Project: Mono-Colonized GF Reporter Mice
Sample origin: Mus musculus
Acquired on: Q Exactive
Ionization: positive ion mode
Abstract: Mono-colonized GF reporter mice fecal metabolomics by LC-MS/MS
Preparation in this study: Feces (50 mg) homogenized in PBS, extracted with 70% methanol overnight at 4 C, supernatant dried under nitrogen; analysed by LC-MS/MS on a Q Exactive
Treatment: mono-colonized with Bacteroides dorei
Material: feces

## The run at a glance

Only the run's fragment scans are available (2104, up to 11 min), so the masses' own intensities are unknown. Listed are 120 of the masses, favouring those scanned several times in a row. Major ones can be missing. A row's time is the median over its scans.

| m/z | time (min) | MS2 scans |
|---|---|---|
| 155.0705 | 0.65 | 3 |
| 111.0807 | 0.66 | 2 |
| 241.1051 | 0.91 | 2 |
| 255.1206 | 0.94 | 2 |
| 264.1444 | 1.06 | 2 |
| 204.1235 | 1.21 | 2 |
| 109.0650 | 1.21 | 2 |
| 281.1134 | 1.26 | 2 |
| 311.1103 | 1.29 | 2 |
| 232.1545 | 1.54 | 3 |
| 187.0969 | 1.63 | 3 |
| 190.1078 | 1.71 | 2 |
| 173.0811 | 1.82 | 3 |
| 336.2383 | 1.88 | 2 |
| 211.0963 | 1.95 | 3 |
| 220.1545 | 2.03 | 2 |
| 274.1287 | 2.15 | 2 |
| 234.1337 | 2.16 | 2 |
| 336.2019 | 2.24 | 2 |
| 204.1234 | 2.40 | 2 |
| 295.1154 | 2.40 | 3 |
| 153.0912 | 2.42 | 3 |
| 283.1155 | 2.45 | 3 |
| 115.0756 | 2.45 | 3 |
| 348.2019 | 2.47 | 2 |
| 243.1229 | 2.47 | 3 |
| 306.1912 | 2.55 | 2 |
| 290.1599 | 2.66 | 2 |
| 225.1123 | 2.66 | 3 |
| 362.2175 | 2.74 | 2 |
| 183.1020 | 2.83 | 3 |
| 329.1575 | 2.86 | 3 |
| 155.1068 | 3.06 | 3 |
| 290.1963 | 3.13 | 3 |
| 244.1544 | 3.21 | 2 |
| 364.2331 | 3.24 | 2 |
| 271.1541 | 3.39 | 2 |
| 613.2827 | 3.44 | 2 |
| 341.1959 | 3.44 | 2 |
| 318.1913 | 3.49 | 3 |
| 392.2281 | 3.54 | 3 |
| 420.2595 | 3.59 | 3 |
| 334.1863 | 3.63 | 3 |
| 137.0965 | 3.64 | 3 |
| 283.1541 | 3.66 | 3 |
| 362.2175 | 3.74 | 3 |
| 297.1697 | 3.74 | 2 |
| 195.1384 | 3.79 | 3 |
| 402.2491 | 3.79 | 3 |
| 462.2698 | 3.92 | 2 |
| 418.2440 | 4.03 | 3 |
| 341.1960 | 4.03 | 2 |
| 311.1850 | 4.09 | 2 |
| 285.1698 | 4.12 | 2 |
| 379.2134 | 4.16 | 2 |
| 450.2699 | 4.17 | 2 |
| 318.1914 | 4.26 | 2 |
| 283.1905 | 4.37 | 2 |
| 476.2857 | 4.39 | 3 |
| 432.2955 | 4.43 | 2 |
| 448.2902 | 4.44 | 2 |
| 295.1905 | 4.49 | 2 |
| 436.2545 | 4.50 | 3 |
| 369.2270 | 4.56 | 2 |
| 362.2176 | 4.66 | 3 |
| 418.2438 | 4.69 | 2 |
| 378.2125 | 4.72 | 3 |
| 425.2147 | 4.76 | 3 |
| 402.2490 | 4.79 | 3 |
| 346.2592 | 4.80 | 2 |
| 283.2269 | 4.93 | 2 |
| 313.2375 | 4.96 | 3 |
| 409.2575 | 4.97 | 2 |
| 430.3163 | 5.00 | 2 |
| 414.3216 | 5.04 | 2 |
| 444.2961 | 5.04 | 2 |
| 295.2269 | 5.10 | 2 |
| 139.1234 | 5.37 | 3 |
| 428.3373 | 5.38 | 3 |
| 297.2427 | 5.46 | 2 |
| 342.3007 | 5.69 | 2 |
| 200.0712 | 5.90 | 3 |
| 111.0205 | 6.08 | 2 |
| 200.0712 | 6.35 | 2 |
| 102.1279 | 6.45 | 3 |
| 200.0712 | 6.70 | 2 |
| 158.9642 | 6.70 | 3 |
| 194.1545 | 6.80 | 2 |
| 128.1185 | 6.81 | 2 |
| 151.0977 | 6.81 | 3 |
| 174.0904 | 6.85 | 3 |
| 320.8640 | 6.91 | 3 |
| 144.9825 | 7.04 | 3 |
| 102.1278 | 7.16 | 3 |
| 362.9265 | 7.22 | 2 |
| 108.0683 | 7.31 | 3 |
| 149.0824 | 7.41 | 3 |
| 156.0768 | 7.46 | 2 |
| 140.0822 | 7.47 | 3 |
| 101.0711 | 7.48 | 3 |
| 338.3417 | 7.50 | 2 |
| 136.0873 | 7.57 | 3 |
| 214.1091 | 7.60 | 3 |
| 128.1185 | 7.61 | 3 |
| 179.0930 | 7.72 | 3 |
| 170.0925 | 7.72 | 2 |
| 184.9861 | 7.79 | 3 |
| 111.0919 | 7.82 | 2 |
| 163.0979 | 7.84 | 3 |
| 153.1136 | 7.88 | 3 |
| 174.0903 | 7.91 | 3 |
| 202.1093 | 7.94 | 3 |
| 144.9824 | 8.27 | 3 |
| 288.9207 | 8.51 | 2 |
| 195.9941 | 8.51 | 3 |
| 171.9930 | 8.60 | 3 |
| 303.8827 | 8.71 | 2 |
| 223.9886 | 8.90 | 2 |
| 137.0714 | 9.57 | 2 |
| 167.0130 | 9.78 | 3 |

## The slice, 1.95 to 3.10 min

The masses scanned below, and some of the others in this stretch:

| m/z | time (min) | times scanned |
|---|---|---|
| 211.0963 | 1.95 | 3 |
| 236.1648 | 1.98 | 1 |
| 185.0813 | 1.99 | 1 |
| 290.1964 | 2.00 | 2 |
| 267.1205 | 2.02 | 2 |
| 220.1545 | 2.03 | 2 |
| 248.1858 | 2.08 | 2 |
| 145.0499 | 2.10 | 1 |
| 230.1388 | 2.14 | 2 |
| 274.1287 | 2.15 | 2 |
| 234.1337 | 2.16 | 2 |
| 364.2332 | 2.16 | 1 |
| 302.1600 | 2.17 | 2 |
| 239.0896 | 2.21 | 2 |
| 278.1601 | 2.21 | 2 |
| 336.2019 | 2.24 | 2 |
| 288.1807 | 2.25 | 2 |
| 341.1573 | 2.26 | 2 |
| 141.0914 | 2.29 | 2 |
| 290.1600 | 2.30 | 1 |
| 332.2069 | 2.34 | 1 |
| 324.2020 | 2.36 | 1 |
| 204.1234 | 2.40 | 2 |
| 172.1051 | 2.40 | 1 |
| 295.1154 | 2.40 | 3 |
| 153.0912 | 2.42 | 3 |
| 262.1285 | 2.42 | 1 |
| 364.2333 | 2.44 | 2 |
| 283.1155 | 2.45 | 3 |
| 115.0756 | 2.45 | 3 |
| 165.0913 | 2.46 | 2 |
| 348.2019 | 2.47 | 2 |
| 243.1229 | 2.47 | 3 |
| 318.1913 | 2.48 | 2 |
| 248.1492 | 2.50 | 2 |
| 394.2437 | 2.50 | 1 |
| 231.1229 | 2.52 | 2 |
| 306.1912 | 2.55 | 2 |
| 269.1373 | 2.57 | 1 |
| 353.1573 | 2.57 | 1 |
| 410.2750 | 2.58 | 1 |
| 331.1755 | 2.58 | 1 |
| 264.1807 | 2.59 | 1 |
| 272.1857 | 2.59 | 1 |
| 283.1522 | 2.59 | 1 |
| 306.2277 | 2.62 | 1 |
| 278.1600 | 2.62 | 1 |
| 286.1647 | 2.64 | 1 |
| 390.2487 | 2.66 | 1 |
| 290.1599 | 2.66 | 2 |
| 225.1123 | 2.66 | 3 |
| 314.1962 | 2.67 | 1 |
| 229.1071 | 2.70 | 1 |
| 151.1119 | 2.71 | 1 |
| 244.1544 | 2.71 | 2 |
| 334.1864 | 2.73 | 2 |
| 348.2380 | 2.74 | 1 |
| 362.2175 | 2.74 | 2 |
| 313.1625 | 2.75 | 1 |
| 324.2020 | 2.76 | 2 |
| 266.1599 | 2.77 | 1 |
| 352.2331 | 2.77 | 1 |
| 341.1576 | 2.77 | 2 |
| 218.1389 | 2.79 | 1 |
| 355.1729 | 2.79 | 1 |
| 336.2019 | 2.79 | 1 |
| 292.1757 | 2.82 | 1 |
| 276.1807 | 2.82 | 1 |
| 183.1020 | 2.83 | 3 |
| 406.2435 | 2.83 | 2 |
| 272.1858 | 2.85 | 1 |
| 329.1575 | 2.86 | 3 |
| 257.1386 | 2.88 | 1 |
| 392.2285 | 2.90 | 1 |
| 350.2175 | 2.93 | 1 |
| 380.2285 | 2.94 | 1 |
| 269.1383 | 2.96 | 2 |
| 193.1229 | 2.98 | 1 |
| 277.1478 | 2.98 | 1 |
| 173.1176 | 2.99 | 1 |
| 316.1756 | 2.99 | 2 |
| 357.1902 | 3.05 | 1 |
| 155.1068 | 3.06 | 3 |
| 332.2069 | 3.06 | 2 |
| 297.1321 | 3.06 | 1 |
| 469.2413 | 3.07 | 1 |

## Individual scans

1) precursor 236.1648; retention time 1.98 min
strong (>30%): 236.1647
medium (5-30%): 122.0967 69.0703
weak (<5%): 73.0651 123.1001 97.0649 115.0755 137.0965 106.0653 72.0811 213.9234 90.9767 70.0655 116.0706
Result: The ion is C14H22NO2+. Estimated probability 1.00.
Peaks:
  m/z 69.0703 C5H9+
  m/z 70.0655 C4H8N+
  m/z 72.0811 C4H10N+
  m/z 73.0651 C4H9O+
  m/z 97.0649 C6H9O+
  m/z 106.0653 C7H8N+
  m/z 115.0755 C6H11O2+
  m/z 122.0967 C8H12N+
  m/z 236.1647 precursor
Structure candidates for C14H22NO2 [M]+, most likely first:
  0.13 6-(2,4,6-trimethylpyridin-1-ium-1-yl)hexanoic acid, Cc1cc(C)[n+](CCCCCC(=O)O)c(C)c1
  0.06 CCc1ccc(C)[n+](CCCCCC(=O)O)c1 (in silico)
  0.81 other

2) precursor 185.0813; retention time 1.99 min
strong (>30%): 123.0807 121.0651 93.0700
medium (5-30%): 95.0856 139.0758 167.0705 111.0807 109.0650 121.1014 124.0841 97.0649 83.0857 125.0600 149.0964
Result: The ion is C9H13O4+. Estimated probability 1.00.
Peaks:
  m/z 83.0857 C6H11+
  m/z 93.0700 C7H9+ (loss of C2H4O4)
  m/z 95.0856 C7H11+ (loss of C2H2O4)
  m/z 97.0649 C6H9O+ (loss of C3H4O3)
  m/z 109.0650 C7H9O+ (loss of C2H4O3)
  m/z 111.0807 C7H11O+ (loss of C2H2O3)
  m/z 121.0651 C8H9O+ (loss of CH2O2 + H2O)
  m/z 125.0600 C7H9O2+ (loss of C2H4O2)
  m/z 139.0758 C8H11O2+ (loss of CH2O2)
  m/z 167.0705 C9H11O3+ (loss of H2O)

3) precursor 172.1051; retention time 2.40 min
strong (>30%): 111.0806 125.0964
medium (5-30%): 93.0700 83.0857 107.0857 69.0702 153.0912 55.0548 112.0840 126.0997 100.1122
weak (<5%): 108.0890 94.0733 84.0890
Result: Likely formula C9H14O3 ([M+H]+, ion C9H15O3+). The selected precursor is its M+1 isotope peak. Estimated probability 0.89.

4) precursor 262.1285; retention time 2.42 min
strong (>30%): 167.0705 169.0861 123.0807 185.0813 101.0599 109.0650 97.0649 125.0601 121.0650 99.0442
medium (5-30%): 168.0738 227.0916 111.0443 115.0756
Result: Likely formula C11H16O6 ([M+NH4]+, ion C11H20NO6+). Estimated probability 0.88.
Peaks:
  m/z 97.0649 C6H9O+
  m/z 99.0442 C5H7O2+
  m/z 101.0599 C5H9O2+
  m/z 109.0650 C7H9O+
  m/z 111.0443 C6H7O2+
  m/z 115.0756 C6H11O2+
  m/z 121.0650 C8H9O+
  m/z 125.0601 C7H9O2+
  m/z 167.0705 C9H11O3+
  m/z 169.0861 C9H13O3+ (loss of C2H7NO3)
  m/z 185.0813 C9H13O4+ (loss of C2H7NO2)
  m/z 227.0916 C11H15O5+ (loss of H2O + NH3)

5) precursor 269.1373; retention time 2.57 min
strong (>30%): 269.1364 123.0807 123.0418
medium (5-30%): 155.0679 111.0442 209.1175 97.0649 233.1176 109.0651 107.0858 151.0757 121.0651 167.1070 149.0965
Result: Neutral losses: 2 H2O to 233.1176. By mass alone: 149.0965 C10H13O+, 121.0651 C8H9O+, 111.0442 C6H7O2+, 109.0651 C7H9O+, 107.0858 C8H11+, 97.0649 C6H9O+. Formula candidates: C12H22NaO5+, score 0.12.

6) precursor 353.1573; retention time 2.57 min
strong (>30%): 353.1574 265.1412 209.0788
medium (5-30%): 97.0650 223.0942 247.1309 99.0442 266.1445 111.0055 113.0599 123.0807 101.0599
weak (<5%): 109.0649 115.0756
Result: Ion formula probably C16H26NaO7+. Estimated probability 0.56.
Peaks:
  m/z 97.0650 C6H9O+
  m/z 99.0442 C5H7O2+
  m/z 101.0599 C5H9O2+
  m/z 109.0649 C7H9O+
  m/z 111.0055 C3H4NaO3+
  m/z 113.0599 C6H9O2+
  m/z 115.0756 C6H11O2+
  m/z 209.0788 C9H14NaO4+
  m/z 223.0942 C10H16NaO4+
  m/z 247.1309 C13H20NaO3+
  m/z 265.1412 C13H22NaO4+ (loss of C3H4O3)
  m/z 353.1574 precursor

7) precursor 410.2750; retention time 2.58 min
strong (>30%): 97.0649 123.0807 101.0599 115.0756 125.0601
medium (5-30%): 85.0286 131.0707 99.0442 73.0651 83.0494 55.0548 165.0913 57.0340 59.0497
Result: Likely formula C19H36O8 ([M+NH4]+, ion C19H40NO8+). Estimated probability 0.81.
Peaks:
  m/z 55.0548 C4H7+
  m/z 57.0340 C3H5O+
  m/z 59.0497 C3H7O+
  m/z 73.0651 C4H9O+
  m/z 83.0494 C5H7O+
  m/z 85.0286 C4H5O2+
  m/z 97.0649 C6H9O+
  m/z 99.0442 C5H7O2+
  m/z 101.0599 C5H9O2+
  m/z 115.0756 C6H11O2+
  m/z 125.0601 C7H9O2+
  m/z 131.0707 C6H11O3+
  m/z 165.0913 C10H13O2+

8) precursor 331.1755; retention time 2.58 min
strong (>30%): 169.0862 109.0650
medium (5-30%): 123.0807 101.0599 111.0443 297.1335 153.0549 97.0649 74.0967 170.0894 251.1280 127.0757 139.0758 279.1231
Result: Ion formula probably C16H27O7+. Estimated probability 0.82.
Peaks:
  m/z 97.0649 C6H9O+
  m/z 101.0599 C5H9O2+
  m/z 109.0650 C7H9O+
  m/z 111.0443 C6H7O2+
  m/z 127.0757 C7H11O2+
  m/z 139.0758 C8H11O2+
  m/z 153.0549 C8H9O3+
  m/z 169.0862 C9H13O3+
  m/z 251.1280 C14H19O4+
  m/z 279.1231 C15H19O5+
  m/z 297.1335 C15H21O6+

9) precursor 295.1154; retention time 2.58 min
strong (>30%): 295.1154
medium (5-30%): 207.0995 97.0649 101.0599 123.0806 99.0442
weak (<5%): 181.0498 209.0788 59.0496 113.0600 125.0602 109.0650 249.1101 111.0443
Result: Ion formula probably C13H20NaO6+. Estimated probability 0.61.
Peaks:
  m/z 59.0496 C3H7O+
  m/z 97.0649 C6H9O+
  m/z 99.0442 C5H7O2+
  m/z 101.0599 C5H9O2+
  m/z 109.0650 C7H9O+
  m/z 111.0443 C6H7O2+
  m/z 113.0600 C6H9O2+
  m/z 125.0602 C7H9O2+
  m/z 181.0498 C9H9O4+
  m/z 207.0995 C10H16NaO3+ (loss of C3H4O3)
  m/z 209.0788 C9H14NaO4+ (loss of C4H6O2)
  m/z 249.1101 C12H18NaO4+ (loss of CH2O2)
  m/z 295.1154 precursor

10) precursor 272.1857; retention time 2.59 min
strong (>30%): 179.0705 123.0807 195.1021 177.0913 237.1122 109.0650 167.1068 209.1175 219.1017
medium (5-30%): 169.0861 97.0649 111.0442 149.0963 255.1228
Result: Likely formula C14H22O4 ([M+NH4]+, ion C14H26NO4+). A better scan would help confirm this. Estimated probability 0.79.
Peaks:
  m/z 97.0649 C6H9O+
  m/z 109.0650 C7H9O+
  m/z 111.0442 C6H7O2+
  m/z 149.0963 C10H13O+
  m/z 167.1068 C10H15O2+
  m/z 169.0861 C9H13O3+
  m/z 177.0913 C11H13O2+
  m/z 195.1021 C11H15O3+
  m/z 209.1175 C12H17O3+

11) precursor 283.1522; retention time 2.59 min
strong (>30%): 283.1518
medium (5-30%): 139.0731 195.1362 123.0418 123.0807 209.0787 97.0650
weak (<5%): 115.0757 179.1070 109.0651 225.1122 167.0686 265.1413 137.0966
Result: Likely formula C13H24O5 ([M+Na]+, ion C13H24NaO5+). Estimated probability 0.82.
Peaks:
  m/z 97.0650 C6H9O+
  m/z 109.0651 C7H9O+
  m/z 115.0757 C6H11O2+
  m/z 123.0418 C5H8NaO2+
  m/z 139.0731 C6H12NaO2+
  m/z 167.0686 C7H12NaO3+
  m/z 179.1070 C11H15O2+
  m/z 195.1362 C10H20NaO2+ (loss of C3H4O3)
  m/z 209.0787 C9H14NaO4+ (loss of C4H10O)
  m/z 265.1413 C13H22NaO4+ (loss of H2O)
  m/z 283.1518 precursor

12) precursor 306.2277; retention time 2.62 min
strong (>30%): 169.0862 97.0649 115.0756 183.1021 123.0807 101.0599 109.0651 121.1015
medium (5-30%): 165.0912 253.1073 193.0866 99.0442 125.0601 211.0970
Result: Ion formula probably C15H32NO5+. This ion alone may not settle the call. Estimated probability 0.55.
Peaks:
  m/z 97.0649 C6H9O+
  m/z 99.0442 C5H7O2+
  m/z 101.0599 C5H9O2+
  m/z 109.0651 C7H9O+
  m/z 115.0756 C6H11O2+
  m/z 125.0601 C7H9O2+
  m/z 165.0912 C10H13O2+

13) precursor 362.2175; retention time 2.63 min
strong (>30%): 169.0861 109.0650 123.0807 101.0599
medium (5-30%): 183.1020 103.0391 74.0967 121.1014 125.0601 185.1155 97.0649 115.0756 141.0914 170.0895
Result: Likely formula C17H28O7 ([M+NH4]+, ion C17H32NO7+). Estimated probability 0.79.
Peaks:
  m/z 97.0649 C6H9O+
  m/z 101.0599 C5H9O2+
  m/z 103.0391 C4H7O3+
  m/z 109.0650 C7H9O+
  m/z 115.0756 C6H11O2+
  m/z 125.0601 C7H9O2+
  m/z 141.0914 C8H13O2+
  m/z 169.0861 C9H13O3+
  m/z 183.1020 C10H15O3+

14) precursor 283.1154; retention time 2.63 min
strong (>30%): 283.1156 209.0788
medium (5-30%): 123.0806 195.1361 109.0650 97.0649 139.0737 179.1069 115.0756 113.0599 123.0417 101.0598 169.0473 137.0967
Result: Likely formula C12H20O6 ([M+Na]+, ion C12H20NaO6+). Estimated probability 0.88.
Peaks:
  m/z 97.0649 C6H9O+
  m/z 101.0598 C5H9O2+
  m/z 109.0650 C7H9O+
  m/z 113.0599 C6H9O2+
  m/z 115.0756 C6H11O2+
  m/z 123.0417 C5H8NaO2+
  m/z 139.0737 C6H12NaO2+
  m/z 169.0473 C6H10NaO4+
  m/z 179.1069 C11H15O2+
  m/z 195.1361 C10H20NaO2+ (loss of C2O4)
  m/z 209.0788 C9H14NaO4+ (loss of C3H6O2)
  m/z 283.1156 precursor

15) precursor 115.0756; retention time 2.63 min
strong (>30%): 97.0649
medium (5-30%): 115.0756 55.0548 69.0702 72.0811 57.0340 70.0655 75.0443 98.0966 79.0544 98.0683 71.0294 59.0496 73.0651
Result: Neutral losses: H2O to 97.0649, 2 H2O to 79.0544, CH2O2 to 69.0702, C2H4O2 to 55.0548. By mass alone: 97.0649 C6H9O+, 75.0443 C3H7O2+, 73.0651 C4H9O+, 70.0655 C4H8N+, 69.0702 C5H9+, 59.0496 C3H7O+, 57.0340 C3H5O+, 55.0548 C4H7+.

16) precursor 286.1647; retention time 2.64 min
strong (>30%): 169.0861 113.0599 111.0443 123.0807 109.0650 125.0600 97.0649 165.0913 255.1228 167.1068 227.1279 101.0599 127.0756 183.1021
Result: Likely formula C14H20O5 ([M+NH4]+, ion C14H24NO5+). A better scan would help confirm this. Estimated probability 0.76.
Peaks:
  m/z 97.0649 C6H9O+
  m/z 101.0599 C5H9O2+
  m/z 109.0650 C7H9O+
  m/z 111.0443 C6H7O2+
  m/z 113.0599 C6H9O2+
  m/z 125.0600 C7H9O2+
  m/z 127.0756 C7H11O2+
  m/z 165.0913 C10H13O2+
  m/z 167.1068 C10H15O2+
  m/z 169.0861 C9H13O3+
  m/z 183.1021 C10H15O3+
  m/z 227.1279 C12H19O4+ (loss of C2H5NO)
  m/z 255.1228 C13H19O5+ (loss of CH5N)

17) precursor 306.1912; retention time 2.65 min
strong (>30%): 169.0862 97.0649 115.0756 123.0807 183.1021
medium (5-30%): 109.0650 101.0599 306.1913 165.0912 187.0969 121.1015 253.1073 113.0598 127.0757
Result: Ion formula probably C14H28NO6+. This ion alone may not settle the call. Estimated probability 0.76.
Peaks:
  m/z 97.0649 C6H9O+
  m/z 101.0599 C5H9O2+
  m/z 109.0650 C7H9O+
  m/z 113.0598 C6H9O2+
  m/z 115.0756 C6H11O2+
  m/z 127.0757 C7H11O2+
  m/z 165.0912 C10H13O2+
  m/z 187.0969 C9H15O4+
  m/z 306.1913 precursor

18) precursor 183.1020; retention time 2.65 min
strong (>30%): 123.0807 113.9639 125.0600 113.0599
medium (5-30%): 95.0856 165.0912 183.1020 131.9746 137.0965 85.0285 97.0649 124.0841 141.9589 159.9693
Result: Likely formula C10H14O3 ([M+H]+, ion C10H15O3+). Estimated probability 0.78.
Peaks:
  m/z 85.0285 C4H5O2+ (loss of C6H10O)
  m/z 95.0856 C7H11+ (loss of C3H4O3)
  m/z 97.0649 C6H9O+ (loss of C4H6O2)
  m/z 113.0599 C6H9O2+ (loss of C4H6O)
  m/z 125.0600 C7H9O2+ (loss of C3H6O)
  m/z 165.0912 C10H13O2+ (loss of H2O)
  m/z 183.1020 precursor

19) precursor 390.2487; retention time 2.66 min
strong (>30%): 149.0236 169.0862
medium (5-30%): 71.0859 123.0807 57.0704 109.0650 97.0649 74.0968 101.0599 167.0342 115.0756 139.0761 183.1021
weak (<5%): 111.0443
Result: Ion formula probably C19H36NO7+. A better scan would help confirm this. Estimated probability 0.80.
Peaks:
  m/z 57.0704 C4H9+
  m/z 71.0859 C5H11+
  m/z 97.0649 C6H9O+
  m/z 101.0599 C5H9O2+
  m/z 109.0650 C7H9O+
  m/z 111.0443 C6H7O2+
  m/z 115.0756 C6H11O2+
  m/z 139.0761 C8H11O2+
  m/z 149.0236 C8H5O3+
  m/z 167.0342 C8H7O4+
  m/z 169.0862 C9H13O3+
  m/z 183.1021 C10H15O3+

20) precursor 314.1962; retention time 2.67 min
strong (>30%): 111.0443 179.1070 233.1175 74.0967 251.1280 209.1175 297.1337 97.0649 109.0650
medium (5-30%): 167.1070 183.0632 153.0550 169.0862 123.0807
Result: Ion formula probably C16H28NO5+. Estimated probability 0.75.
Peaks:
  m/z 97.0649 C6H9O+
  m/z 109.0650 C7H9O+
  m/z 111.0443 C6H7O2+
  m/z 153.0550 C8H9O3+
  m/z 167.1070 C10H15O2+
  m/z 169.0862 C9H13O3+
  m/z 179.1070 C11H15O2+
  m/z 209.1175 C12H17O3+
  m/z 233.1175 C14H17O3+
  m/z 251.1280 C14H19O4+

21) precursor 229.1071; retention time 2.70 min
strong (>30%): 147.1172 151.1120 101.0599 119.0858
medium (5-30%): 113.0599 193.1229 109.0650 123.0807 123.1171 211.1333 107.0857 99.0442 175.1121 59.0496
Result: Likely formula C11H16O5 ([M+H]+, ion C11H17O5+). Estimated probability 0.90.
Peaks:
  m/z 59.0496 C3H7O+
  m/z 99.0442 C5H7O2+
  m/z 101.0599 C5H9O2+
  m/z 107.0857 C8H11+
  m/z 109.0650 C7H9O+
  m/z 113.0599 C6H9O2+
  m/z 119.0858 C9H11+
  m/z 123.1171 C9H15+
  m/z 151.1120 C10H15O+ (loss of CH2O4)

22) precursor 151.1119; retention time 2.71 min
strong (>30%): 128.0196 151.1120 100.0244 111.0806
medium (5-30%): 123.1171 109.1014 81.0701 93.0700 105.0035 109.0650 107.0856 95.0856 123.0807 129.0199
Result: The ion is C10H15O+.

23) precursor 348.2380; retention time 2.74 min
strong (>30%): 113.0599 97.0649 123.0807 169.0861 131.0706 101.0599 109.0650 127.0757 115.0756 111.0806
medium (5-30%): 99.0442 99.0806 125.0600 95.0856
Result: Likely formula C17H30O6 ([M+NH4]+, ion C17H34NO6+). Estimated probability 0.79.
Peaks:
  m/z 95.0856 C7H11+
  m/z 97.0649 C6H9O+
  m/z 99.0442 C5H7O2+
  m/z 99.0806 C6H11O+
  m/z 101.0599 C5H9O2+
  m/z 109.0650 C7H9O+
  m/z 111.0806 C7H11O+
  m/z 113.0599 C6H9O2+
  m/z 115.0756 C6H11O2+
  m/z 125.0600 C7H9O2+
  m/z 127.0757 C7H11O2+
  m/z 131.0706 C6H11O3+
  m/z 169.0861 C9H13O3+

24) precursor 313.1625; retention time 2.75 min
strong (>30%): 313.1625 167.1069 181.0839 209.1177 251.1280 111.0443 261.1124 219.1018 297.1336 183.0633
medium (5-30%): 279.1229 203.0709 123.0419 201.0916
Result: Ion formula probably C14H26NaO6+. Estimated probability 0.61.
Peaks:
  m/z 111.0443 C6H7O2+
  m/z 123.0419 C5H8NaO2+
  m/z 167.1069 C10H15O2+
  m/z 181.0839 C8H14NaO3+
  m/z 183.0633 C7H12NaO4+
  m/z 209.1177 C12H17O3+
  m/z 313.1625 precursor

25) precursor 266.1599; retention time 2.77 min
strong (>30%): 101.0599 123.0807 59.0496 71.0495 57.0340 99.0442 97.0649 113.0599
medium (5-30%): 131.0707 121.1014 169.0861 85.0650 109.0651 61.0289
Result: Likely formula C11H20O6 ([M+NH4]+, ion C11H24NO6+). Estimated probability 0.90.
Peaks:
  m/z 57.0340 C3H5O+
  m/z 59.0496 C3H7O+
  m/z 61.0289 C2H5O2+
  m/z 71.0495 C4H7O+
  m/z 85.0650 C5H9O+
  m/z 97.0649 C6H9O+
  m/z 99.0442 C5H7O2+
  m/z 101.0599 C5H9O2+
  m/z 109.0651 C7H9O+
  m/z 113.0599 C6H9O2+
  m/z 131.0707 C6H11O3+
  m/z 169.0861 C9H13O3+

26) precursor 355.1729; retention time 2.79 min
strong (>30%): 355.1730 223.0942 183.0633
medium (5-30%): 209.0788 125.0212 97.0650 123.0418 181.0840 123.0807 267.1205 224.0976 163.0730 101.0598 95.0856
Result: Likely formula C16H28O7 ([M+Na]+, ion C16H28NaO7+). Estimated probability 0.77.
Peaks:
  m/z 95.0856 C7H11+
  m/z 97.0650 C6H9O+
  m/z 101.0598 C5H9O2+
  m/z 123.0418 C5H8NaO2+
  m/z 125.0212 C4H6NaO3+
  m/z 163.0730 C8H12NaO2+
  m/z 181.0840 C8H14NaO3+
  m/z 183.0633 C7H12NaO4+
  m/z 209.0788 C9H14NaO4+
  m/z 223.0942 C10H16NaO4+
  m/z 267.1205 C12H20NaO5+ (loss of C4H8O2)
  m/z 355.1730 precursor

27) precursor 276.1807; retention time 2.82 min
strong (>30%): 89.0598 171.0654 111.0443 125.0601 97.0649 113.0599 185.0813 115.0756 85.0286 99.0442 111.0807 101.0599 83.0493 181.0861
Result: Likely formula C13H22O5 ([M+NH4]+, ion C13H26NO5+). Estimated probability 0.82.
Peaks:
  m/z 83.0493 C5H7O+
  m/z 85.0286 C4H5O2+
  m/z 89.0598 C4H9O2+
  m/z 97.0649 C6H9O+
  m/z 99.0442 C5H7O2+
  m/z 101.0599 C5H9O2+
  m/z 111.0443 C6H7O2+
  m/z 111.0807 C7H11O+
  m/z 113.0599 C6H9O2+
  m/z 115.0756 C6H11O2+
  m/z 125.0601 C7H9O2+
  m/z 181.0861 C10H13O3+

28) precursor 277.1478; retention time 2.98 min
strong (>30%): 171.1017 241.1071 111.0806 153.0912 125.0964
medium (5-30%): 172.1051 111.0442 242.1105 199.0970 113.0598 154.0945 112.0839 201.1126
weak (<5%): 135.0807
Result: Likely formula C12H18O6 ([M+NH4]+, ion C12H22NO6+). The selected precursor is its M+1 isotope peak. Estimated probability 0.88.

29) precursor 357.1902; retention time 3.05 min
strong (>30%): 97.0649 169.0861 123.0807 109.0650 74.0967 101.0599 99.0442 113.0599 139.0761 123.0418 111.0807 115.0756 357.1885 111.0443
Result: Ion formula probably C18H29O7+. This ion alone may not settle the call. Estimated probability 0.68.
Peaks:
  m/z 97.0649 C6H9O+
  m/z 99.0442 C5H7O2+
  m/z 101.0599 C5H9O2+
  m/z 109.0650 C7H9O+
  m/z 111.0443 C6H7O2+
  m/z 111.0807 C7H11O+
  m/z 113.0599 C6H9O2+
  m/z 115.0756 C6H11O2+
  m/z 139.0761 C8H11O2+
  m/z 169.0861 C9H13O3+
  m/z 357.1885 precursor

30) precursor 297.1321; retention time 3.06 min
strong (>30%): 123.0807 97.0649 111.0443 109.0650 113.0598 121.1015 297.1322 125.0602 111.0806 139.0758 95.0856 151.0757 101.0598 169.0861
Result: Ion formula probably C13H22NaO6+. This ion alone may not settle the call. Estimated probability 0.79.
Peaks:
  m/z 95.0856 C7H11+
  m/z 97.0649 C6H9O+
  m/z 101.0598 C5H9O2+
  m/z 109.0650 C7H9O+
  m/z 111.0443 C6H7O2+
  m/z 111.0806 C7H11O+
  m/z 113.0598 C6H9O2+
  m/z 125.0602 C7H9O2+
  m/z 139.0758 C8H11O2+
  m/z 151.0757 C9H11O2+
  m/z 169.0861 C9H13O3+
  m/z 297.1322 precursor

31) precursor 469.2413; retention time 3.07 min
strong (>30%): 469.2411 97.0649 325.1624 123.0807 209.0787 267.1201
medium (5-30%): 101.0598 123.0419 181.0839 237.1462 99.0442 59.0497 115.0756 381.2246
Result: By mass alone: 115.0756 C6H11O2+, 101.0598 C5H9O2+, 99.0442 C5H7O2+, 97.0649 C6H9O+, 59.0497 C3H7O+.

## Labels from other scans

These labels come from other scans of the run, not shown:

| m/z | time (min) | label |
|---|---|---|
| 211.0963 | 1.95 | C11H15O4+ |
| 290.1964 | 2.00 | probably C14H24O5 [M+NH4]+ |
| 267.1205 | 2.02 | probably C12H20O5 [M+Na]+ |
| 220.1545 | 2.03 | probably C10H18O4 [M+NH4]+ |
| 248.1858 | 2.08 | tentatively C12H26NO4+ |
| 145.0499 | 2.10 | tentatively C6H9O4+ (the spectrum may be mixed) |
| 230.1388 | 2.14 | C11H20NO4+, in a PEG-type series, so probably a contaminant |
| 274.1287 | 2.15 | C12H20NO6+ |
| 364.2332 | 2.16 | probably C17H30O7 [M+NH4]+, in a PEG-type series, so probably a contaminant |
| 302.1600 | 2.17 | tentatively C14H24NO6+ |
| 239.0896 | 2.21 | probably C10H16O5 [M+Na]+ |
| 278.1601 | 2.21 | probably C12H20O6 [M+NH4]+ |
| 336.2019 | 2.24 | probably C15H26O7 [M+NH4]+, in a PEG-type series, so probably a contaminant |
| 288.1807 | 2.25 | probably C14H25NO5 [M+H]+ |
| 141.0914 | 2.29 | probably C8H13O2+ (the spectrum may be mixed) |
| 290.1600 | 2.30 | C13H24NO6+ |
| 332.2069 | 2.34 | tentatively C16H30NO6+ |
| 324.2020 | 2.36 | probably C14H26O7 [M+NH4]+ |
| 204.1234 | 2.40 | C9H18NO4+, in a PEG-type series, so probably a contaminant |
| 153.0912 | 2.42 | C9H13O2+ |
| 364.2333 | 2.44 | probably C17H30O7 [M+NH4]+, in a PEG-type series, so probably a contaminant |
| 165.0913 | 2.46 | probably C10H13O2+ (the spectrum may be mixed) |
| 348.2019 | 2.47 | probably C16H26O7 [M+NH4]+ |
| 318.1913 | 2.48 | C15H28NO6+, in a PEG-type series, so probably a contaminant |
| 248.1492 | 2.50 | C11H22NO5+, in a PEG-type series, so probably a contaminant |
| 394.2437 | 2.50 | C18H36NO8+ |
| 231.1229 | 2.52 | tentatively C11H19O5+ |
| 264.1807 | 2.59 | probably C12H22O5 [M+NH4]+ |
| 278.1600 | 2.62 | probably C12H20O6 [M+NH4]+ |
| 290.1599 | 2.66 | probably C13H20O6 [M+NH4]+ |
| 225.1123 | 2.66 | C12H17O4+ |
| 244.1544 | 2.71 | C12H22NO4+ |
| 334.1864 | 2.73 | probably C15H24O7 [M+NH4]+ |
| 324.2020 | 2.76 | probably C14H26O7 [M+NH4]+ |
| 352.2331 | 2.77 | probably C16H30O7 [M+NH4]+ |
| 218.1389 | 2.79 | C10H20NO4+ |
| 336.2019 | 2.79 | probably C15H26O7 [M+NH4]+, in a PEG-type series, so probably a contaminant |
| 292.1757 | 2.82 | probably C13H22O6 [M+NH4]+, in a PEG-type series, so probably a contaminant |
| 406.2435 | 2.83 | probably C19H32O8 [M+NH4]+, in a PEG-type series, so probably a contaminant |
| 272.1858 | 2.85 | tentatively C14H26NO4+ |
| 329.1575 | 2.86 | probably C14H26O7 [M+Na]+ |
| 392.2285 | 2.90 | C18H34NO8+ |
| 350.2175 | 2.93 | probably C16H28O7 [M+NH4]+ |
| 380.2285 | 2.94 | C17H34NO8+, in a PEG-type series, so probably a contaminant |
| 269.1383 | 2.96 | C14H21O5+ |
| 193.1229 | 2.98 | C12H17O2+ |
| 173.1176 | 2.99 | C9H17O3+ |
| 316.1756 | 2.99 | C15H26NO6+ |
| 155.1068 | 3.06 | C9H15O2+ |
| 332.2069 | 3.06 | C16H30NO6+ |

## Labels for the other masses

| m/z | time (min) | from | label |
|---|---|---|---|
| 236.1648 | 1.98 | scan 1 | C14H22NO2+ |
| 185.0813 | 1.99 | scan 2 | C9H13O4+ |
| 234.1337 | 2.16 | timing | probably [M+NH4]+ of the molecule that gives 239.0896 (C10H16O5) |
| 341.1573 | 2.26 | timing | probably [M+Na]+ of the molecule that gives 336.2019 (C15H26O7), in a PEG-type series, so probably a contaminant |
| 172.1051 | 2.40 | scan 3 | perhaps an isotope peak of C9H15O3+ |
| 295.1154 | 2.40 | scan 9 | tentatively C13H20NaO6+ |
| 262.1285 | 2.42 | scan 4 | probably C11H16O6 [M+NH4]+ |
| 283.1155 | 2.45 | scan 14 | probably C12H20O6 [M+Na]+ |
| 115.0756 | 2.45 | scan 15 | unknown |
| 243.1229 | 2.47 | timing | probably [M+H-H2O]+ of the molecule that gives 283.1155 (C12H20O6) |
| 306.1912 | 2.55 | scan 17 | tentatively C14H28NO6+ |
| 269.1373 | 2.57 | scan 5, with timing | probably [M+H]+ of the molecule that gives 286.1647 (C14H20O5) |
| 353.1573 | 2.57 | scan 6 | tentatively C16H26NaO7+ |
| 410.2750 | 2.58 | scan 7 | probably C19H36O8 [M+NH4]+ |
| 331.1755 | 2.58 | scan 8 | tentatively C16H27O7+ |
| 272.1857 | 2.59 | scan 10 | probably C14H22O4 [M+NH4]+ |
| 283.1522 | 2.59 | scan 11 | probably C13H24O5 [M+Na]+ |
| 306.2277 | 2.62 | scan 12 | tentatively C15H32NO5+ |
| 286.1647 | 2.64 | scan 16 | probably C14H20O5 [M+NH4]+ |
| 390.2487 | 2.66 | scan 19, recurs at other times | tentatively C19H36NO7+ (perhaps background, or a peak's tail) |
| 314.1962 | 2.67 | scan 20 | tentatively C16H28NO5+ |
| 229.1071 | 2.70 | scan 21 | probably C11H16O5 [M+H]+ |
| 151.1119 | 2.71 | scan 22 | probably C10H15O+ |
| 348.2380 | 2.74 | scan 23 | probably C17H30O6 [M+NH4]+ |
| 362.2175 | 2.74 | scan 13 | probably C17H28O7 [M+NH4]+, in a PEG-type series, so probably a contaminant |
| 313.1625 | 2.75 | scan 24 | tentatively C14H26NaO6+ |
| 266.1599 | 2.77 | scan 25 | probably C11H20O6 [M+NH4]+ |
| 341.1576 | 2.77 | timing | probably [M+Na]+ of the molecule that gives 336.2019 (C15H26O7), in a PEG-type series, so probably a contaminant |
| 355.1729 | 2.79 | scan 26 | probably C16H28O7 [M+Na]+ |
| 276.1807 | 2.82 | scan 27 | probably C13H22O5 [M+NH4]+, in a PEG-type series, so probably a contaminant |
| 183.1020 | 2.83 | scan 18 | probably C10H14O3 [M+H]+ |
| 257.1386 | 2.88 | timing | probably [M+H-H2O]+ of the molecule that gives 292.1757 (C13H22O6), in a PEG-type series, so probably a contaminant |
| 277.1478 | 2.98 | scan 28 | perhaps an isotope peak of C12H22NO6+ |
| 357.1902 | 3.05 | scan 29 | tentatively C18H29O7+ |
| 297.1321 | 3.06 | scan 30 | tentatively C13H22NaO6+ |
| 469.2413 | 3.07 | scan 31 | unknown |

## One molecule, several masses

- At 2.21 min, 2 masses probably come from one molecule, C10H16O5: 239.0896 [M+Na]+ and 234.1337 [M+NH4]+.
- At 2.24 min, 2 masses probably come from one molecule, C15H26O7, in a PEG-type series, so probably a contaminant: 336.2019 [M+NH4]+ and 341.1573 [M+Na]+.
- At 2.45 min, 2 masses probably come from one molecule, C12H20O6: 283.1155 [M+Na]+ and 243.1229 [M+H-H2O]+.
- At 2.64 min, 2 masses probably come from one molecule, C14H20O5: 286.1647 [M+NH4]+ and 269.1373 [M+H]+.
- At 2.79 min, 2 masses probably come from one molecule, C15H26O7, in a PEG-type series, so probably a contaminant: 336.2019 [M+NH4]+ and 341.1576 [M+Na]+.
- At 2.82 min, 2 masses probably come from one molecule, C13H22O6, in a PEG-type series, so probably a contaminant: 292.1757 [M+NH4]+ and 257.1386 [M+H-H2O]+.